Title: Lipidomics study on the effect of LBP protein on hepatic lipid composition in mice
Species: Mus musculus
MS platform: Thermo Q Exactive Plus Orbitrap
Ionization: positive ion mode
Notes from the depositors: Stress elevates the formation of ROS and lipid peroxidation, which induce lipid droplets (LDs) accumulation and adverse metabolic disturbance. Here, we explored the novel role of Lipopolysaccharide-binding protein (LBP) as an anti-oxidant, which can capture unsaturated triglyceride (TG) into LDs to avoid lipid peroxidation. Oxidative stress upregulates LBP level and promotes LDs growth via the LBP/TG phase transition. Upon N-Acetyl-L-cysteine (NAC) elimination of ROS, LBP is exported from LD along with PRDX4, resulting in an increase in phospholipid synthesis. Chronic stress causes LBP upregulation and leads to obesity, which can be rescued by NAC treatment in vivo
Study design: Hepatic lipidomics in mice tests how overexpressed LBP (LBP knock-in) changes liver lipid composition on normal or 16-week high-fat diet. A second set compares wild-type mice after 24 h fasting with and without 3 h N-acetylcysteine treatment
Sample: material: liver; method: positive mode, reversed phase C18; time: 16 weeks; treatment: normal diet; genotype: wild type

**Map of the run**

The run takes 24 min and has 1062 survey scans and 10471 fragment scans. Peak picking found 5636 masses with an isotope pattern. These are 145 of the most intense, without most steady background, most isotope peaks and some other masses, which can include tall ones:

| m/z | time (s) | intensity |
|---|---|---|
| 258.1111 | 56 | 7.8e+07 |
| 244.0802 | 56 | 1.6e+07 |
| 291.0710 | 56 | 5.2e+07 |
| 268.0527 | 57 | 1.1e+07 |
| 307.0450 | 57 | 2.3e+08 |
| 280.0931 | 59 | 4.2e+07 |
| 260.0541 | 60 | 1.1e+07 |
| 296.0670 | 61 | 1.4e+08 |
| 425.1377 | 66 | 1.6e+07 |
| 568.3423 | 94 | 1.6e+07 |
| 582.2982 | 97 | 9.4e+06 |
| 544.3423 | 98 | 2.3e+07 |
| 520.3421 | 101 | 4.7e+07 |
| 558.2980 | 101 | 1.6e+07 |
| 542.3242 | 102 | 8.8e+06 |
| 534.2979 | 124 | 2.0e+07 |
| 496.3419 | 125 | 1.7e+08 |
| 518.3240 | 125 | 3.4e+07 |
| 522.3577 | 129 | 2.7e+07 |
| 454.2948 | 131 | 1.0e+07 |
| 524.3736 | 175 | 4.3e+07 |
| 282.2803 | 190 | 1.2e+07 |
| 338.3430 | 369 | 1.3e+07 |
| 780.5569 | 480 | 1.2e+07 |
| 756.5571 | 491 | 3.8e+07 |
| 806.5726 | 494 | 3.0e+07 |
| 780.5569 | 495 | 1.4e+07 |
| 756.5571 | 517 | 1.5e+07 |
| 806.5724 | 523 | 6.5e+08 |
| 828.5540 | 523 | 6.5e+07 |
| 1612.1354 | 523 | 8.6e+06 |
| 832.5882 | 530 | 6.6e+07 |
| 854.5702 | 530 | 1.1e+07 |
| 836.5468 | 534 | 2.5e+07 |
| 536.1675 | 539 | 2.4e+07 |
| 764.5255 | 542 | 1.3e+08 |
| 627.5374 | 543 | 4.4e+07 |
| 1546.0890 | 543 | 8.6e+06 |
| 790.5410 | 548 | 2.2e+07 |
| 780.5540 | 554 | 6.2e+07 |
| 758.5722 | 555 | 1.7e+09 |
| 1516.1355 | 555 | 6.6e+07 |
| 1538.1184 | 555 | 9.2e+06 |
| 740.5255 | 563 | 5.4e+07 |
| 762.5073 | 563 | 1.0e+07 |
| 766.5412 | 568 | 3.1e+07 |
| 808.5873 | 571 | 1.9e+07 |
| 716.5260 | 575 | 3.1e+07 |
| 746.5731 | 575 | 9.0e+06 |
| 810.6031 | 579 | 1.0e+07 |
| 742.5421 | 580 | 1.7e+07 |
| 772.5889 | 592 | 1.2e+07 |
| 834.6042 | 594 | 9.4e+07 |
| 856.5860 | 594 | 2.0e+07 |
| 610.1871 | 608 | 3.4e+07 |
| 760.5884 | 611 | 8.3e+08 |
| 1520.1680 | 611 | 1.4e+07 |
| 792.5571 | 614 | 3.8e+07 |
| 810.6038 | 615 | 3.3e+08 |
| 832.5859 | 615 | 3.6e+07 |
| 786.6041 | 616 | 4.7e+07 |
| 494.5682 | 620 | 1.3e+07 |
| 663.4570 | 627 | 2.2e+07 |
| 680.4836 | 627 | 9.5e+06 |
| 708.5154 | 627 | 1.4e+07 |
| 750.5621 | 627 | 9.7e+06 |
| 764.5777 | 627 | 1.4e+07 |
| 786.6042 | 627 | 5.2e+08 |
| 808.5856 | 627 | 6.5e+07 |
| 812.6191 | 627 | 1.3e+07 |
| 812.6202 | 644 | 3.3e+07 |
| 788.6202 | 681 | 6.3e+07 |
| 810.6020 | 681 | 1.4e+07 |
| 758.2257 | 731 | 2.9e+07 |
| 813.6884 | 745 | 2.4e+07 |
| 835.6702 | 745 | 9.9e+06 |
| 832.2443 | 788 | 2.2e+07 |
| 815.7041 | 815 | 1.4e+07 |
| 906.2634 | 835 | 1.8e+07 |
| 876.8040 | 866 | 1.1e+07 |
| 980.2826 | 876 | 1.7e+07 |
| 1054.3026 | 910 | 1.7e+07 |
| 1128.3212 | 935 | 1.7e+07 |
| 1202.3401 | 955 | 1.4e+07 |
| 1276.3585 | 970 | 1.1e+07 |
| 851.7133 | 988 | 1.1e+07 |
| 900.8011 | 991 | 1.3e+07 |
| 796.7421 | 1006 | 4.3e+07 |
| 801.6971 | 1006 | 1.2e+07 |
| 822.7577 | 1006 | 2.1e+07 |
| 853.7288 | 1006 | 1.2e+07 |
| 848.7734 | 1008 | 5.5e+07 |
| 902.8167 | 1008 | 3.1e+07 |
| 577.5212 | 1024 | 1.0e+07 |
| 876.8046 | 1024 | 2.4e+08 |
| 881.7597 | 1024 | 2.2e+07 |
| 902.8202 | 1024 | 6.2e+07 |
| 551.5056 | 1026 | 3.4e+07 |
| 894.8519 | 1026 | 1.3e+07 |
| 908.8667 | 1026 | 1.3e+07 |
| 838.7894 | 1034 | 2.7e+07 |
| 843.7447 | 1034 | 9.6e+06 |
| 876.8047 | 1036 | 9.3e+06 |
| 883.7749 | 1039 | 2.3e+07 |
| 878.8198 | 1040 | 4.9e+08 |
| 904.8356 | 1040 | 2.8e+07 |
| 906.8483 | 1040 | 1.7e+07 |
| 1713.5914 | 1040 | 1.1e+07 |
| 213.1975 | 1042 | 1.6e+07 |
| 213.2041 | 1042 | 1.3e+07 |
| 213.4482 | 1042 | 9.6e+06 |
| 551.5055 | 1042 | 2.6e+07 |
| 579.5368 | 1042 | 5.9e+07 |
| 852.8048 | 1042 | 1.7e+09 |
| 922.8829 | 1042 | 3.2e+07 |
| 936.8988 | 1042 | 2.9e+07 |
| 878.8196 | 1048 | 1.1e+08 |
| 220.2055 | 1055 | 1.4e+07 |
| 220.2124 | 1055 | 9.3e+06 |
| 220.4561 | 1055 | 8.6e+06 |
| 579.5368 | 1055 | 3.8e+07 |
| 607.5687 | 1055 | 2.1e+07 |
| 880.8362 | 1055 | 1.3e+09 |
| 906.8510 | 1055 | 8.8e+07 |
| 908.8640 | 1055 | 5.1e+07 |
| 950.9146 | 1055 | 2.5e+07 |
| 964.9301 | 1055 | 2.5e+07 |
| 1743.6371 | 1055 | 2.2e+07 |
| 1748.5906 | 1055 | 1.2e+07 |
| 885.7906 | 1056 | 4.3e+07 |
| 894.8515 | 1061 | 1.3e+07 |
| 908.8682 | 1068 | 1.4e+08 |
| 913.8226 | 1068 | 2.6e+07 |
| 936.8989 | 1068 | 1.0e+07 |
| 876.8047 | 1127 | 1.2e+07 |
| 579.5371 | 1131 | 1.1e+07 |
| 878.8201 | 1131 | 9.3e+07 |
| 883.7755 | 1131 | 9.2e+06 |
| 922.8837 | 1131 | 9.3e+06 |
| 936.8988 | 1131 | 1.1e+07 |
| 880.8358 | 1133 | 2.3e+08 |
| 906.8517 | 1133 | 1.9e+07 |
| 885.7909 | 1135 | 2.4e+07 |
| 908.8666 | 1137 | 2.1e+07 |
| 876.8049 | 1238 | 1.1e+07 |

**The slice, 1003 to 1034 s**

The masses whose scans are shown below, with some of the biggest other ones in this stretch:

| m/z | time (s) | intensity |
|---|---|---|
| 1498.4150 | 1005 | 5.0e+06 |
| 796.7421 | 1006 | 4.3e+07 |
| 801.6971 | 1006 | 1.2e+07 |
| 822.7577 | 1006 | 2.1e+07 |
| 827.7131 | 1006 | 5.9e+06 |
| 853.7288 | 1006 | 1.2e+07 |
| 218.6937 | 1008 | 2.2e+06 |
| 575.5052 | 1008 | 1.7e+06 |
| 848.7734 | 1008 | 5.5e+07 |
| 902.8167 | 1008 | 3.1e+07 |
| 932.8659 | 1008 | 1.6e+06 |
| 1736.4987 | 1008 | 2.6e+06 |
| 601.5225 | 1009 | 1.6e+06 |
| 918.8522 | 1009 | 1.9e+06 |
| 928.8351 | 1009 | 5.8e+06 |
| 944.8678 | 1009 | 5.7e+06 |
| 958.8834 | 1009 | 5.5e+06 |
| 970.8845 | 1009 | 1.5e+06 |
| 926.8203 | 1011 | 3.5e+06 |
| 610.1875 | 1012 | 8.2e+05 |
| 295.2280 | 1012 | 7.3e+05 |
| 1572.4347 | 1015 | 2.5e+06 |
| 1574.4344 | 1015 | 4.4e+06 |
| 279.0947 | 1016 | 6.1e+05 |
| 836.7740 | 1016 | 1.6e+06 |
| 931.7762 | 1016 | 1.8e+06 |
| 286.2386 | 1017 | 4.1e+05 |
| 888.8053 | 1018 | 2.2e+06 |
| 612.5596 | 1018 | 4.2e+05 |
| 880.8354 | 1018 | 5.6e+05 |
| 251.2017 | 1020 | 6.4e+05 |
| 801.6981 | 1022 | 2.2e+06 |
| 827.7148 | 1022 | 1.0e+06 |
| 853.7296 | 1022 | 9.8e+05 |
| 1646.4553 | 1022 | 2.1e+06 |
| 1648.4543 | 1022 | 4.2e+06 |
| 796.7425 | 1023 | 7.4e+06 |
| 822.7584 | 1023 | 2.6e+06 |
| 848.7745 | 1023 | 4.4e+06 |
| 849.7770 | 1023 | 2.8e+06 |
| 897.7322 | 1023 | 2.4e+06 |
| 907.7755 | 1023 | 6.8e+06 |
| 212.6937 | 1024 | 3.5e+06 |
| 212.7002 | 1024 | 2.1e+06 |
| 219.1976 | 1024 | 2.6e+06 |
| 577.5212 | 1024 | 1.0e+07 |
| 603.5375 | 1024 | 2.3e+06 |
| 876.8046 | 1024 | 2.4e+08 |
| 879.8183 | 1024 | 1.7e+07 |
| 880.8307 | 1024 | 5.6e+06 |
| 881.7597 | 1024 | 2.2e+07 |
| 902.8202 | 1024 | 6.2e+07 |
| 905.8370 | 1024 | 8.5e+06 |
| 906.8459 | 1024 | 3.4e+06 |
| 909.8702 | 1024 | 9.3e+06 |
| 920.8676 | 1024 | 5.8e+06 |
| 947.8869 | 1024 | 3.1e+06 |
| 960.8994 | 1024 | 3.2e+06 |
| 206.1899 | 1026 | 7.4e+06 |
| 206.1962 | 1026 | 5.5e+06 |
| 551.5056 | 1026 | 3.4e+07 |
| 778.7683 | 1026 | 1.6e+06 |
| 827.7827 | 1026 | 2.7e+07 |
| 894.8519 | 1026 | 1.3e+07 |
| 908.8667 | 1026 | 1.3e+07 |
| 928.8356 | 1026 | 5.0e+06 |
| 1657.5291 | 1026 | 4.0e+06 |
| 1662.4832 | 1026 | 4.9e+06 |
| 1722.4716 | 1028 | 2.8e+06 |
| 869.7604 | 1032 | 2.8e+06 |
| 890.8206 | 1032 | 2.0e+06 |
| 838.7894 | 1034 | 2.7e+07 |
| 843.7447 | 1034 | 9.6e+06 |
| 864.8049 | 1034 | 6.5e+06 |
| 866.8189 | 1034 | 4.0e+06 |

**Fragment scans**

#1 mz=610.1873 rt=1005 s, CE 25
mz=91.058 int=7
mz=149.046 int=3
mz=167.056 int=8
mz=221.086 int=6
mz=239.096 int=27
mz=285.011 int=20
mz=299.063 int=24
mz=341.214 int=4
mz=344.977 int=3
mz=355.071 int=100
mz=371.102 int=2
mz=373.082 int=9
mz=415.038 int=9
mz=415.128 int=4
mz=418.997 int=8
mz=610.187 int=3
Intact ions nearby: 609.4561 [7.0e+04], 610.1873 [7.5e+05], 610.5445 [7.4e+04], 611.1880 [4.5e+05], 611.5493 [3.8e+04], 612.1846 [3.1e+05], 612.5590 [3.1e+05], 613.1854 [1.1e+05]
Reads as siloxane background ion. Confidence 0.95.

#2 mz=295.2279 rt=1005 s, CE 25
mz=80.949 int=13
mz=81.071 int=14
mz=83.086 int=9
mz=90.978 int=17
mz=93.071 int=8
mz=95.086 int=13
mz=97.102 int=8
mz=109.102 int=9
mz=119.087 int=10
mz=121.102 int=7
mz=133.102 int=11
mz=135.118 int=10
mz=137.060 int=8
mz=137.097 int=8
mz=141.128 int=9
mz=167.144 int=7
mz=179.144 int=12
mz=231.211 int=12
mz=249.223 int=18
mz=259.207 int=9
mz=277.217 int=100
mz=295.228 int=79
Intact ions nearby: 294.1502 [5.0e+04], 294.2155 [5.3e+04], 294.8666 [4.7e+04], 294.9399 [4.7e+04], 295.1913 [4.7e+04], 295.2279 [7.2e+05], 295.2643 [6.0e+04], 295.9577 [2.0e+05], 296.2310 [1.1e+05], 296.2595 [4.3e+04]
Composition C18H31O3+; not identified further.

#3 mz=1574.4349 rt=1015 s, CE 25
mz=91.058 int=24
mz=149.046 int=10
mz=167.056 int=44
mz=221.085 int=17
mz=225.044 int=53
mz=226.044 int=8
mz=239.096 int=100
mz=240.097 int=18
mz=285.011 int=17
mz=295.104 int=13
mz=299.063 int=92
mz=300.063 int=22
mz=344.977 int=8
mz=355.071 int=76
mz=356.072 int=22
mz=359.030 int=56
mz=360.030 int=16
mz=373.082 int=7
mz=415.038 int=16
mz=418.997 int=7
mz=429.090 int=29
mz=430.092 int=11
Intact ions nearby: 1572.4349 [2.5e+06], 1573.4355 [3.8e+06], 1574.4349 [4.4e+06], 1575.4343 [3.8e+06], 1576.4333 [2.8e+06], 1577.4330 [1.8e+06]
Reads as siloxane background ion. Confidence 0.95.

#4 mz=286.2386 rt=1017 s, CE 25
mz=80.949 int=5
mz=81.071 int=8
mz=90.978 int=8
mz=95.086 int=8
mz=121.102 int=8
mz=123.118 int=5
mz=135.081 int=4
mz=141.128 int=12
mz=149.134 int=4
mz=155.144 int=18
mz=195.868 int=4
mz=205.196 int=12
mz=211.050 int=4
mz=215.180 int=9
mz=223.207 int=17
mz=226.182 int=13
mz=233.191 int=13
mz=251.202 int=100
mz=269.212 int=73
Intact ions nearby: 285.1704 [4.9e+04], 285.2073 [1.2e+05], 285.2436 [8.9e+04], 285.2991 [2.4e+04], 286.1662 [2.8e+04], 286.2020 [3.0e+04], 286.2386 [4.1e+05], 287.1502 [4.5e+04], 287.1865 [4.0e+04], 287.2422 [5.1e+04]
Ion C16H32NO3+, likely [M+NH4]+ of C16H28O3; structure open.

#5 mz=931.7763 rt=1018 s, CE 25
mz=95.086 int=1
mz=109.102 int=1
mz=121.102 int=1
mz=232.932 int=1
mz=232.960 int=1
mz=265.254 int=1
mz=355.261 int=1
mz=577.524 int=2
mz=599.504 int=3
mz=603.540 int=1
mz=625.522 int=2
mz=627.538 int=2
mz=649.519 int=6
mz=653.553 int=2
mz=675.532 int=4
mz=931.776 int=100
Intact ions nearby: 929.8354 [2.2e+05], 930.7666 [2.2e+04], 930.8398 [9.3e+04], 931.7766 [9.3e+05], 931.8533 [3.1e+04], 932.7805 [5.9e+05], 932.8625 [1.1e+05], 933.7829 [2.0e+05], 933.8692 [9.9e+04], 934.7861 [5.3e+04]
Composition C59H104NaO6+; not identified further. Confidence 0.96.
Fragment ions: 931.776 C59H104NaO6+ (precursor); 653.553 C41H74NaO4+; 599.504 C37H68NaO4+; 577.524 C37H69O4+; 265.254 C18H33O+; 121.102 C9H13+; 109.102 C8H13+; 95.086 C7H11+

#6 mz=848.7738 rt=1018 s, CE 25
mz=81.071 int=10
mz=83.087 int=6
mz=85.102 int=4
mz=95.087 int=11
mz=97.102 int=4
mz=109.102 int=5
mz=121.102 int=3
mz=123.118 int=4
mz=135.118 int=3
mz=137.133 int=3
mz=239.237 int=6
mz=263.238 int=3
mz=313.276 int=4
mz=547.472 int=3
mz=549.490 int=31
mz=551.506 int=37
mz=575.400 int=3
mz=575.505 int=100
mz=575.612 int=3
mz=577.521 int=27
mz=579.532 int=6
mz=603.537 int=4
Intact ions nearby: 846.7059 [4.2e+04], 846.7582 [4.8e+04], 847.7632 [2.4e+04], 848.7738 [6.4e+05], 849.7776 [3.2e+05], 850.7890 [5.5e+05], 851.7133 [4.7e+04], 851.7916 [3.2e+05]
[M+NH4]+ of TG 50:2, C53H98O6 (rule-based lipid annotation).
Fragment ions: 313.276 C19H37O3+; 109.102 C8H13+; 95.087 C7H11+; 83.087 C6H11+; 81.071 C6H9+

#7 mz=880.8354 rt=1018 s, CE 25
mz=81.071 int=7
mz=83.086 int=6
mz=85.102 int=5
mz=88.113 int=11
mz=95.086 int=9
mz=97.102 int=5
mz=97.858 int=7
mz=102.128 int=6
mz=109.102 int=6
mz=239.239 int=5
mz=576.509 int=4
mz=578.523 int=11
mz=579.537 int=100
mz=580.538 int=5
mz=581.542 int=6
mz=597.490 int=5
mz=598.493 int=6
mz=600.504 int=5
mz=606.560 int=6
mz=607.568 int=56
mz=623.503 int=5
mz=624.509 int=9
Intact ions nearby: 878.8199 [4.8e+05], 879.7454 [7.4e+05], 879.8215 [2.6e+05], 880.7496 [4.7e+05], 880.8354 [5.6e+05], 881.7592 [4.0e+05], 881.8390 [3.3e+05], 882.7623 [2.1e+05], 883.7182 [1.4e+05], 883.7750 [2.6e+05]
Composition C55H110NO6+; not identified further.

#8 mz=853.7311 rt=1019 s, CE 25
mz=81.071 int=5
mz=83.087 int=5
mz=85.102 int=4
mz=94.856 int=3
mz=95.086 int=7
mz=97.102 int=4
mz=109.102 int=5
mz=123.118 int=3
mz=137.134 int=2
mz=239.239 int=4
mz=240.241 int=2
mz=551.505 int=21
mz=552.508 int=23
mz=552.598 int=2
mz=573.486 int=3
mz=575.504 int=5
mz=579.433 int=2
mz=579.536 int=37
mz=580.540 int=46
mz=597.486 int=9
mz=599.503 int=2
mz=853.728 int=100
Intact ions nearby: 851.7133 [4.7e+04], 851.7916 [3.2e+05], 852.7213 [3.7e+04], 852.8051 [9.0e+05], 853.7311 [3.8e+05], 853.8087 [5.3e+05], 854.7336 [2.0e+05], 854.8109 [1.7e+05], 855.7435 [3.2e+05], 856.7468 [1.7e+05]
Appears at about the same time as scan 6, and the two masses fit one molecule, C53H98O6, as [M+NH4]+ there and [M+Na]+ here. Without that clue: Small ions: 123.118 C9H15+, 109.102 C8H13+, 97.102 C7H13+, 95.086 C7H11+, 85.102 C6H13+, 83.087 C6H11+, 81.071 C6H9+. The spectrum may be mixed.

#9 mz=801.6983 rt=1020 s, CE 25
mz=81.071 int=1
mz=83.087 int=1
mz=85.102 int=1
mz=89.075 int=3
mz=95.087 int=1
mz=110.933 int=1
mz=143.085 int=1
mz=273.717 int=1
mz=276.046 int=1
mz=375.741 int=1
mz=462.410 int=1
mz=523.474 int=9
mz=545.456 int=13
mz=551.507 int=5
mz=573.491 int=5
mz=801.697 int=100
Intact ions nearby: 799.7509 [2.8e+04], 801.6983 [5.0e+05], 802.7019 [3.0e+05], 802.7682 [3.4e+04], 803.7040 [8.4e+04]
Composition C49H94NaO6+; not identified further. Confidence 0.98.
Fragment ions: 801.697 C49H94NaO6+ (precursor); 573.491 C35H66NaO4+; 523.474 C31H64NaO4+; 95.087 C7H11+; 85.102 C6H13+; 83.087 C6H11+; 81.071 C6H9+

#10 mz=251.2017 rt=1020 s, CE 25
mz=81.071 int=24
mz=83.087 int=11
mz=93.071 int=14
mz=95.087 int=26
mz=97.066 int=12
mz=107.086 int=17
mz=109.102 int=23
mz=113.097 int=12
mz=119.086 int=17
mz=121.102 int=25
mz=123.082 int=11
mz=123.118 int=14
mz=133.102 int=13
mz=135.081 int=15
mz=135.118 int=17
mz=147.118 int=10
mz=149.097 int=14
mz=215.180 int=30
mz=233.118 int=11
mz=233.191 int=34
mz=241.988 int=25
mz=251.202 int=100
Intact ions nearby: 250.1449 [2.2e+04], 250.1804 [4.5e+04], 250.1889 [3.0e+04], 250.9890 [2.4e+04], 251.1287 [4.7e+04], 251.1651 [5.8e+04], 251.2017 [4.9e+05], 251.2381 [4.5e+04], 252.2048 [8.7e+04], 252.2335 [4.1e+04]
Composition C16H27O2+; not identified further. Confidence 1.00.
Fragment ions: 251.202 C16H27O2+ (precursor); 149.097 C10H13O+ (loss of C6H14O); 147.118 C11H15+ (loss of C5H12O2); 135.118 C10H15+ (loss of C6H12O2); 135.081 C9H11O+ (loss of C7H16O); 133.102 C10H13+ (loss of C6H14O2); 123.118 C9H15+ (loss of C7H12O2); 123.082 C8H11O+ (loss of C8H16O); 121.102 C9H13+ (loss of C7H14O2); 119.086 C9H11+ (loss of C7H16O2); 113.097 C7H13O+ (loss of C9H14O); 109.102 C8H13+ (loss of C8H14O2); 107.086 C8H11+ (loss of C8H16O2); 97.066 C6H9O+ (loss of C10H18O); 95.087 C7H11+ (loss of C9H16O2); 93.071 C7H9+ (loss of C9H18O2); 83.087 C6H11+ (loss of C10H16O2); 81.071 C6H9+ (loss of C10H18O2)

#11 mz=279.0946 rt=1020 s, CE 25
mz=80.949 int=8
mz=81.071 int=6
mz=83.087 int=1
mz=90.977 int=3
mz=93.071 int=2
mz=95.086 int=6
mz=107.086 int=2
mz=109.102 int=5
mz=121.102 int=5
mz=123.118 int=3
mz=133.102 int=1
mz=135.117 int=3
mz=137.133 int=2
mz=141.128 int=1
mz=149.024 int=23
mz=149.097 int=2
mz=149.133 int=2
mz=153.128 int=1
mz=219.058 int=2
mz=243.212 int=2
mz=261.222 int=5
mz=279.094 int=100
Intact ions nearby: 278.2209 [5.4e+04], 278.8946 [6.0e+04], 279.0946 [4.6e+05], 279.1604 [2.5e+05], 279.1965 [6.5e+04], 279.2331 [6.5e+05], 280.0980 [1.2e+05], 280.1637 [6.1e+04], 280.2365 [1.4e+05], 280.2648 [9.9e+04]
Best ion formula, uncertain: C18H16OP+. The call may need more than this one scan. The spectrum may be mixed.

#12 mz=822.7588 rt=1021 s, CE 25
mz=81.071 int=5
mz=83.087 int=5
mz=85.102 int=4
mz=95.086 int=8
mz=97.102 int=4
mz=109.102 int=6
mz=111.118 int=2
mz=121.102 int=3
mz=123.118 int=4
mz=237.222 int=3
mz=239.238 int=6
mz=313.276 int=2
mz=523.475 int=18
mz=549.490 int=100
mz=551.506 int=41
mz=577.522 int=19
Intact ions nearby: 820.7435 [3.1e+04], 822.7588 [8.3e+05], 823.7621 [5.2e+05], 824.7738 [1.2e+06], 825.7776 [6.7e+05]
Level 3: TG 48:1 | C51H96O6 | [M+NH4]+.
Fragment ions: 577.522 C37H69O4+; 239.238 C16H31O+; 109.102 C8H13+; 95.086 C7H11+; 83.087 C6H11+; 81.071 C6H9+

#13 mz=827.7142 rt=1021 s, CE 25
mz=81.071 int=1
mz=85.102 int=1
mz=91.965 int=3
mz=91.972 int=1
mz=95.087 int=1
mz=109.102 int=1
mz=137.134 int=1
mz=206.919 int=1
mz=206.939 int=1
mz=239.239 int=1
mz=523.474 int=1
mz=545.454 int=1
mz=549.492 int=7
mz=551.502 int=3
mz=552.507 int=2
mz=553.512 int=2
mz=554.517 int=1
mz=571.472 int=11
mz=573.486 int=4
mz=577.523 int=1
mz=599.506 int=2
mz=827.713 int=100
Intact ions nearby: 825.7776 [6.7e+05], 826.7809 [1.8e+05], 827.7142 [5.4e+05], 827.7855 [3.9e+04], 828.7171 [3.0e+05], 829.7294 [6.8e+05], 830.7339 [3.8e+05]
Comes out with scan 12, and the two masses fit one molecule, C51H96O6, as [M+NH4]+ there and [M+Na]+ here. That would make the ion C51H96NaO6+.

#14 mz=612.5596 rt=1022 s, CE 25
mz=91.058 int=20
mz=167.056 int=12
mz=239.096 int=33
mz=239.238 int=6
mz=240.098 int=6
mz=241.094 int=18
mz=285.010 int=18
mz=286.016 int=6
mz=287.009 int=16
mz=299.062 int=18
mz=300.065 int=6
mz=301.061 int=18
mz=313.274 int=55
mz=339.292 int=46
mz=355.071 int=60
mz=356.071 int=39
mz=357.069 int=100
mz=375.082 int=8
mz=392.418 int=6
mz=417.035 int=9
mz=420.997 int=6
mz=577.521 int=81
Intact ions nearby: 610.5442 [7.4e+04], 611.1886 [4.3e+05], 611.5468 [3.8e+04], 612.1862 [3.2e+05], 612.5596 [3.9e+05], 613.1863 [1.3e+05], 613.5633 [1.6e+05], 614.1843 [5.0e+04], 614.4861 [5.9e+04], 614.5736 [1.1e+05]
Composition C37H74NO5+; not identified further. Some main peaks are unassigned, so the spectrum may be mixed.

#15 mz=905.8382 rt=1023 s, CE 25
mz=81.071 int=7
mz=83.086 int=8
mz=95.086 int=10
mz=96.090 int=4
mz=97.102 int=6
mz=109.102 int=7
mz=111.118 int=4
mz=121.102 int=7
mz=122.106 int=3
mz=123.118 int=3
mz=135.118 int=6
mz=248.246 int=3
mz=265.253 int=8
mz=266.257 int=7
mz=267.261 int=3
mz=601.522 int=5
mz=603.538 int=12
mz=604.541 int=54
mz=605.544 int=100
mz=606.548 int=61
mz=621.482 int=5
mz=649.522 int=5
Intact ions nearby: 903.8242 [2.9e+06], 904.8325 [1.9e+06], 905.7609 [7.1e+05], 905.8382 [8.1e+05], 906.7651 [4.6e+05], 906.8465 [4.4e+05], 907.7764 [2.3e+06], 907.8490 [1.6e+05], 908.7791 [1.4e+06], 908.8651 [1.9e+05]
Composition C57H110NO6+; not identified further. Confidence 0.98. Likely class: Glycerolipids. What was isolated is the M+1 isotope of that ion.

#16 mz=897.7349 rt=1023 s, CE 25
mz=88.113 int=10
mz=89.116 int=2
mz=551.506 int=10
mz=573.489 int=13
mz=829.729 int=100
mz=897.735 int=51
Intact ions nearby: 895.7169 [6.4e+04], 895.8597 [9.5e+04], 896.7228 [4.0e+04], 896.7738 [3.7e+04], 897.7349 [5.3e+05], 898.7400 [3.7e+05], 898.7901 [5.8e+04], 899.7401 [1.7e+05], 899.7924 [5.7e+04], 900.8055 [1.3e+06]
Composition C55H102KO6+; not identified further. This ion alone may not settle the call.

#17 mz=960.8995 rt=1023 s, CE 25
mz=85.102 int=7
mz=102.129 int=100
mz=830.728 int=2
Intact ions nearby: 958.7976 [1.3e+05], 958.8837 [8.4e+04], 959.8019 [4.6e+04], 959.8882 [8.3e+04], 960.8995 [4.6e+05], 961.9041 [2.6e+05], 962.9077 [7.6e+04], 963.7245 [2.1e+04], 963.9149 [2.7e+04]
Best ion formula, uncertain: C61H118NO6+. Confidence 0.82.
Fragment ions: 85.102 C6H13+

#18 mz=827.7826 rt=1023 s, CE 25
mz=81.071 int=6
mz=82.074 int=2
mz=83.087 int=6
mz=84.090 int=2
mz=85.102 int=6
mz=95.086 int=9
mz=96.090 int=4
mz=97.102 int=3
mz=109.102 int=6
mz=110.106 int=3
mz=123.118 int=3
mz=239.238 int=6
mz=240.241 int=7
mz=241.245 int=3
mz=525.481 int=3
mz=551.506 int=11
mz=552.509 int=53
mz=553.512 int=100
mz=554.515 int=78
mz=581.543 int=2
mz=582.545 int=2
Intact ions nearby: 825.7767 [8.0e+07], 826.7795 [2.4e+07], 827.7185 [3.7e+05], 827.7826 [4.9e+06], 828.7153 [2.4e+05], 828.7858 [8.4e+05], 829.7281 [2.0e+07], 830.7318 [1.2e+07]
Small ions: 109.102 C8H13+, 95.086 C7H11+, 85.102 C6H13+, 83.087 C6H11+, 81.071 C6H9+.

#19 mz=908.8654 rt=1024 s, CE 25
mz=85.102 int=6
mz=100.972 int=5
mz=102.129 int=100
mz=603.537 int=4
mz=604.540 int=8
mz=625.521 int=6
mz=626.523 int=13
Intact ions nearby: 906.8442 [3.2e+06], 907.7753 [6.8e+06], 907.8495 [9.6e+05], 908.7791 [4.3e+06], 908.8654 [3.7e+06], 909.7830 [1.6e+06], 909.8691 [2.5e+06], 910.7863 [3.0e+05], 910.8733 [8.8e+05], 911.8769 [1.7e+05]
Best ion formula, uncertain: C57H114NO6+. Confidence 0.66. The spectrum may be mixed.
Fragment ions: 85.102 C6H13+

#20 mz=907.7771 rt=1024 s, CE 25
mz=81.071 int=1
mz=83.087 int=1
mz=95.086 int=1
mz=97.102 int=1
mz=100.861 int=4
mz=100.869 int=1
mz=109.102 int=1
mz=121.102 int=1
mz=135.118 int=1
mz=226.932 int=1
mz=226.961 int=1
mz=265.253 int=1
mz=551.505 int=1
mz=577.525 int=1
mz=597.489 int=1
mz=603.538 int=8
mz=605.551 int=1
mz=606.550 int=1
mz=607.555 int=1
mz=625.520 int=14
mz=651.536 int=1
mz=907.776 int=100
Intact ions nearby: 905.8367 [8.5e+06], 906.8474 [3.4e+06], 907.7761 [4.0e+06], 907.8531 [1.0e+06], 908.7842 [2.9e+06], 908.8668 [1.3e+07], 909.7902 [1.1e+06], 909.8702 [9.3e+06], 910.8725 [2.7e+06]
Composition C57H104NaO6+; not identified further.

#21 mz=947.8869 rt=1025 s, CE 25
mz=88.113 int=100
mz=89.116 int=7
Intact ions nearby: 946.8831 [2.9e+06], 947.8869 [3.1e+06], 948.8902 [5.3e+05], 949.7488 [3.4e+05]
Best ion formula, uncertain: C60H116NO6+. What was isolated is the M+1 isotope of that ion. Confidence 0.82.

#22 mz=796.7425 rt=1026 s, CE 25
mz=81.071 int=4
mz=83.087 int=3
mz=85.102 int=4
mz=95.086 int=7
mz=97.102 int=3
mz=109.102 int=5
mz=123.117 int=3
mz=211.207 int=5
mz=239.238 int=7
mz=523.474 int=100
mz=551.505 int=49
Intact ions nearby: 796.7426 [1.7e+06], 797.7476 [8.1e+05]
triacylglycerol; TG 46:0; C49H94O6; [M+NH4]+. Only the total of carbons and double bonds is known.
Fragment ions: 211.207 C14H27O+; 109.102 C8H13+; 95.086 C7H11+; 81.071 C6H9+

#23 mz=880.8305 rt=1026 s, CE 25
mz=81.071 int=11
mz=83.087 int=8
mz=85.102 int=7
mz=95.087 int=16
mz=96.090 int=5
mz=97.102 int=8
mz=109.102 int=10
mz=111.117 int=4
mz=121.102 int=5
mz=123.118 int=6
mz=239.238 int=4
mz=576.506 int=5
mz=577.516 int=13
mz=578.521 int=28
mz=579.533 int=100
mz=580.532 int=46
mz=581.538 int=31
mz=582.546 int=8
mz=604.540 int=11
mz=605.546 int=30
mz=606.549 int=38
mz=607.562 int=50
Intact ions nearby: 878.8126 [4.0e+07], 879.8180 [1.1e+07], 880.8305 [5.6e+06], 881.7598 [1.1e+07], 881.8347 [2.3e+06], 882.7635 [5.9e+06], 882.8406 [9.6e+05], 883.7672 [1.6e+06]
Best ion formula, uncertain: C55H108NO6+. What was isolated is the M+2 isotope of that ion.

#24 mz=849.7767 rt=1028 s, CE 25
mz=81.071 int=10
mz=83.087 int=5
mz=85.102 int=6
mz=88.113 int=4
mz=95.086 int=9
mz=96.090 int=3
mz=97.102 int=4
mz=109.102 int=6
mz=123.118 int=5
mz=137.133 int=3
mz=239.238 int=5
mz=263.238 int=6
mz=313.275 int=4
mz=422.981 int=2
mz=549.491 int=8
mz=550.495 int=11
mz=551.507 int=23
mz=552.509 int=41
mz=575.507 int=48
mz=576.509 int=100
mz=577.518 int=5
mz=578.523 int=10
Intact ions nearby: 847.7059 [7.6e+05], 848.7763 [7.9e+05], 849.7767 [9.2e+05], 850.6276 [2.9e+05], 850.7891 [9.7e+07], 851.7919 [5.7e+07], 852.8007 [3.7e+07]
Composition C53H102NO6+; not identified further. What was isolated is the M+1 isotope of that ion.

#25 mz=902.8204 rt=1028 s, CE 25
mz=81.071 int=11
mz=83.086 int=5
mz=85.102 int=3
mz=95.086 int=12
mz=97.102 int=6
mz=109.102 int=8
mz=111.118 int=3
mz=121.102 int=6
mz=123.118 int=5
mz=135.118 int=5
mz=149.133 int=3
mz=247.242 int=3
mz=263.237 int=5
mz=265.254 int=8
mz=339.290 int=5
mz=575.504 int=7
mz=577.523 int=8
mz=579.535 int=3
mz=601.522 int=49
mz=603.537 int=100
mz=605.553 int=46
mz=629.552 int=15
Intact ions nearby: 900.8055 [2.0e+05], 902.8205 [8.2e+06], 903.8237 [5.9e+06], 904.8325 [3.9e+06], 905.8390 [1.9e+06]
Level 3: TG 54:3 | C57H104O6 | [M+NH4]+.
Fragment ions: 605.553 C39H73O4+; 577.523 C37H69O4+; 135.118 C10H15+; 123.118 C9H15+; 121.102 C9H13+; 109.102 C8H13+; 97.102 C7H13+; 95.086 C7H11+; 83.086 C6H11+; 81.071 C6H9+

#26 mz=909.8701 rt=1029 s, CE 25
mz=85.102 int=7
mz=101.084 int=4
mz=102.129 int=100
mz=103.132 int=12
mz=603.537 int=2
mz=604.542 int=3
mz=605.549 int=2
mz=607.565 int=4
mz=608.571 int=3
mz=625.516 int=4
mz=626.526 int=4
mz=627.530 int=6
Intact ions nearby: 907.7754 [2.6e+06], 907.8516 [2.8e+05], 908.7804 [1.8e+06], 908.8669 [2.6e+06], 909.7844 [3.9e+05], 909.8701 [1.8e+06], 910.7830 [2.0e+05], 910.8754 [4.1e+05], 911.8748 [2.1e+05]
Best ion formula, uncertain: C57H114NO6+. What was isolated is the M+1 isotope of that ion. Confidence 0.86.

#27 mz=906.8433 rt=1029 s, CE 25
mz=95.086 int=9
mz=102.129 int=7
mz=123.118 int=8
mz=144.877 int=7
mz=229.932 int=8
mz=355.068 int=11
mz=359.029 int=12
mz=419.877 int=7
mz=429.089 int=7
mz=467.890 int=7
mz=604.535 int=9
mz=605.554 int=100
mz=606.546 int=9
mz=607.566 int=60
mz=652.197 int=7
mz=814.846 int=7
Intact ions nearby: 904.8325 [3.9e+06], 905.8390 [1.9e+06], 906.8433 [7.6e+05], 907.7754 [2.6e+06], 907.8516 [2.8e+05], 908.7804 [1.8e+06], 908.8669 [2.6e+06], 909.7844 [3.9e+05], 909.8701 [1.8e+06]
Best ion formula, uncertain: C57H110NO6+.

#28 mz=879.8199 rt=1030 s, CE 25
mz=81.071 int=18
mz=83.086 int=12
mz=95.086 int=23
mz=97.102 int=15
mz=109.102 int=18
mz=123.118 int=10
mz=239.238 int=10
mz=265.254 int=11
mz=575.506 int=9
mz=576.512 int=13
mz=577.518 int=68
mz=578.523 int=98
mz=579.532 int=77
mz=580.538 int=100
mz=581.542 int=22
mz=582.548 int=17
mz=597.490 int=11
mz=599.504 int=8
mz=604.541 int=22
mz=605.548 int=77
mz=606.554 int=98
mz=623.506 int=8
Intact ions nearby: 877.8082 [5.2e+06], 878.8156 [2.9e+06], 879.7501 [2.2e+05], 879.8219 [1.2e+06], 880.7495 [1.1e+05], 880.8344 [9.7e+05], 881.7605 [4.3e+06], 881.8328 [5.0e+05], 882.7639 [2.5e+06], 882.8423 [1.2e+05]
Best ion formula, uncertain: C54H107N2O6+. This ion alone may not settle the call.

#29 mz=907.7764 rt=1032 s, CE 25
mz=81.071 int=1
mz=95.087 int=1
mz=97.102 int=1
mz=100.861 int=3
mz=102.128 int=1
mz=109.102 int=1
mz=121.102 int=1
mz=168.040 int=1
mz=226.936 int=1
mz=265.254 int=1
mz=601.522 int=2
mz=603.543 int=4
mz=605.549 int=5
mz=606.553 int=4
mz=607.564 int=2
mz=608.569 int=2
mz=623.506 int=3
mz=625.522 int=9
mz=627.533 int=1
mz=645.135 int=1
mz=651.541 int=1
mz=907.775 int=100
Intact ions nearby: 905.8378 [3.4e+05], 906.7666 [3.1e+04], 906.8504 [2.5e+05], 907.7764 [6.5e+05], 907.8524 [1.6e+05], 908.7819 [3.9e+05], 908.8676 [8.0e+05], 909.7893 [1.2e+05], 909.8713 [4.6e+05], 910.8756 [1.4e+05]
Comes out with scan 25, and the two masses fit one molecule, C57H104O6, as [M+NH4]+ there and [M+Na]+ here. So this ion is probably C57H104NaO6+.

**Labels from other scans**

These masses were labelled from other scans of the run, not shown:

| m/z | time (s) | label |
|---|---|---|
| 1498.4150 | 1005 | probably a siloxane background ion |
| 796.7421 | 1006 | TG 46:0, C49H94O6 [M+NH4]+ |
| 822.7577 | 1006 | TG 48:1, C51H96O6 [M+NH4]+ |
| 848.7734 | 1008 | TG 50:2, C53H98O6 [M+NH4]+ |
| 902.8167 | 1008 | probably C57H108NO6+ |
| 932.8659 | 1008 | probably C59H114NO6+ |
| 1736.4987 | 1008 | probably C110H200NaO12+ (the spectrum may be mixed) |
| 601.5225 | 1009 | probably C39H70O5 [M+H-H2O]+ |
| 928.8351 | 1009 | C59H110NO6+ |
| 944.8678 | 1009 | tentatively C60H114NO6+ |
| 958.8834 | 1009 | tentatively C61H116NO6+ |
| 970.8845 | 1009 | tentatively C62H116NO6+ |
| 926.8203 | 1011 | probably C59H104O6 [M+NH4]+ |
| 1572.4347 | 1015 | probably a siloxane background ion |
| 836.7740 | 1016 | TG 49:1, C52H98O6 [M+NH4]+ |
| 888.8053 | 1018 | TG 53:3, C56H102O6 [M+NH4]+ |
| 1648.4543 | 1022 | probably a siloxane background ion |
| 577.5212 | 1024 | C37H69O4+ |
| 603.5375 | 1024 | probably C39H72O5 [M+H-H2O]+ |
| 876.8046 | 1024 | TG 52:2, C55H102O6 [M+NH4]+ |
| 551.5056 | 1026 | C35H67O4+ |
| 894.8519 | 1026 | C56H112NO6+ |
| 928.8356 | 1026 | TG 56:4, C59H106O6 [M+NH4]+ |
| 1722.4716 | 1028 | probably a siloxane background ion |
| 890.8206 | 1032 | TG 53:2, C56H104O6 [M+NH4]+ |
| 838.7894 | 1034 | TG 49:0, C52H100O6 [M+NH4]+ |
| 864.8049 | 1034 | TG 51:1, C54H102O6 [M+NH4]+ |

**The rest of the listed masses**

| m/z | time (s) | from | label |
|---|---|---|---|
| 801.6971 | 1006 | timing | probably [M+Na]+ of the molecule that gives 796.7421 (TG 46:0) |
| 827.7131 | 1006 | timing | probably [M+Na]+ of the molecule that gives 822.7577 (TG 48:1) |
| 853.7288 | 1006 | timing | probably [M+Na]+ of the molecule that gives 848.7734 (TG 50:2) |
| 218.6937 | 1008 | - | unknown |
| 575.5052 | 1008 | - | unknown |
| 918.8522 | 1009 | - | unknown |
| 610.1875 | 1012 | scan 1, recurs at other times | probably a siloxane background ion (perhaps background, or a peak's tail) |
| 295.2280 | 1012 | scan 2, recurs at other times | probably C18H31O3+ (perhaps background, or a peak's tail) |
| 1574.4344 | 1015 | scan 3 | probably a siloxane background ion |
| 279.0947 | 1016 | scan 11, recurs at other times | tentatively C18H16OP+ (the spectrum may be mixed) (perhaps background, or a peak's tail) |
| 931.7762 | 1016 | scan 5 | C59H104NaO6+ |
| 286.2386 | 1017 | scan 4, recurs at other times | probably C16H28O3 [M+NH4]+ (perhaps background, or a peak's tail) |
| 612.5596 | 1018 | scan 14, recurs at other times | probably C37H74NO5+ (the spectrum may be mixed) (perhaps background, or a peak's tail) |
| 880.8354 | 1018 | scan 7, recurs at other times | probably C55H110NO6+ (perhaps background, or a peak's tail) |
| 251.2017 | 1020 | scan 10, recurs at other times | C16H27O2+ (perhaps background, or a peak's tail) |
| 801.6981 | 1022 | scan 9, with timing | probably [M+Na]+ of the molecule that gives 796.7425 (TG 46:0) |
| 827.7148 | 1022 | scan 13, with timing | probably [M+Na]+ of the molecule that gives 822.7584 (TG 48:1) |
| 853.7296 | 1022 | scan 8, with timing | probably [M+Na]+ of the molecule that gives 848.7745 (TG 50:2) |
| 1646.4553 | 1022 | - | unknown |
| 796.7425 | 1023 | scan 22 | TG 46:0, C49H94O6 [M+NH4]+ |
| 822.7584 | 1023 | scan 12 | TG 48:1, C51H96O6 [M+NH4]+ |
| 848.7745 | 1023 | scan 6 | TG 50:2, C53H98O6 [M+NH4]+ |
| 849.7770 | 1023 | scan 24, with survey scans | probably an isotope peak of 848.7745 |
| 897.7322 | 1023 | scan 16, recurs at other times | probably C55H102KO6+ (perhaps background, or a peak's tail) |
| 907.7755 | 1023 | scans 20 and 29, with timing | probably [M+Na]+ of the molecule that gives 902.8202 (TG 54:3) |
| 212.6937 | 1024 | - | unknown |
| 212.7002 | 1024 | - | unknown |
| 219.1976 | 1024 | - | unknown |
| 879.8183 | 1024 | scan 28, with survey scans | probably an isotope peak of 876.8046, and not the ion that its scan alone suggests |
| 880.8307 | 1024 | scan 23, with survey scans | probably an isotope peak of 876.8046 |
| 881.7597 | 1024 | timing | probably [M+Na]+ of the molecule that gives 876.8046 (TG 52:2) |
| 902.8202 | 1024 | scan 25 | TG 54:3, C57H104O6 [M+NH4]+ |
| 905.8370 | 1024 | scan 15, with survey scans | probably an isotope peak of 902.8202 |
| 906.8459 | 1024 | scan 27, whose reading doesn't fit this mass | unknown |
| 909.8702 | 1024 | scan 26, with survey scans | probably an isotope peak of 908.8667 |
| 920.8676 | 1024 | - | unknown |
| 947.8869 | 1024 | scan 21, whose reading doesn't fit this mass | unknown |
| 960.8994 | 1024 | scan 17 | tentatively C61H118NO6+ |
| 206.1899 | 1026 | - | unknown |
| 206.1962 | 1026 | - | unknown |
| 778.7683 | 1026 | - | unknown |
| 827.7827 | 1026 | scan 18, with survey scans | probably an isotope peak of 824.7736 |
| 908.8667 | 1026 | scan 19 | tentatively C57H114NO6+ (the spectrum may be mixed) |
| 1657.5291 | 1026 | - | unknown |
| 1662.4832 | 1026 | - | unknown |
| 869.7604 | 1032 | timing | probably [M+Na]+ of the molecule that gives 864.8049 (TG 51:1) |
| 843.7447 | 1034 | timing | probably [M+Na]+ of the molecule that gives 838.7894 (TG 49:0) |
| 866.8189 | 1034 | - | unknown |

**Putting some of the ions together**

- At 1006 s, 2 masses probably come from one molecule, TG 46:0 (C49H94O6): 796.7421 [M+NH4]+ and 801.6971 [M+Na]+.
- At 1006 s, 2 masses probably come from one molecule, TG 48:1 (C51H96O6): 822.7577 [M+NH4]+ and 827.7131 [M+Na]+.
- At 1008 s, 2 masses probably come from one molecule, TG 50:2 (C53H98O6): 848.7734 [M+NH4]+ and 853.7288 [M+Na]+.
- At 1023 s, 2 masses probably come from one molecule, TG 46:0 (C49H94O6): 796.7425 [M+NH4]+ and 801.6981 [M+Na]+.
- At 1023 s, 2 masses probably come from one molecule, TG 50:2 (C53H98O6): 848.7745 [M+NH4]+ and 853.7296 [M+Na]+.
- At 1023 s, 2 masses probably come from one molecule, TG 48:1 (C51H96O6): 822.7584 [M+NH4]+ and 827.7148 [M+Na]+.
- At 1024 s, 2 masses probably come from one molecule, TG 54:3 (C57H104O6): 902.8202 [M+NH4]+ and 907.7755 [M+Na]+.
- At 1024 s, 2 masses probably come from one molecule, TG 52:2 (C55H102O6): 876.8046 [M+NH4]+ and 881.7597 [M+Na]+.
- At 1034 s, 2 masses probably come from one molecule, TG 49:0 (C52H100O6): 838.7894 [M+NH4]+ and 843.7447 [M+Na]+.
- At 1034 s, 2 masses probably come from one molecule, TG 51:1 (C54H102O6): 864.8049 [M+NH4]+ and 869.7604 [M+Na]+.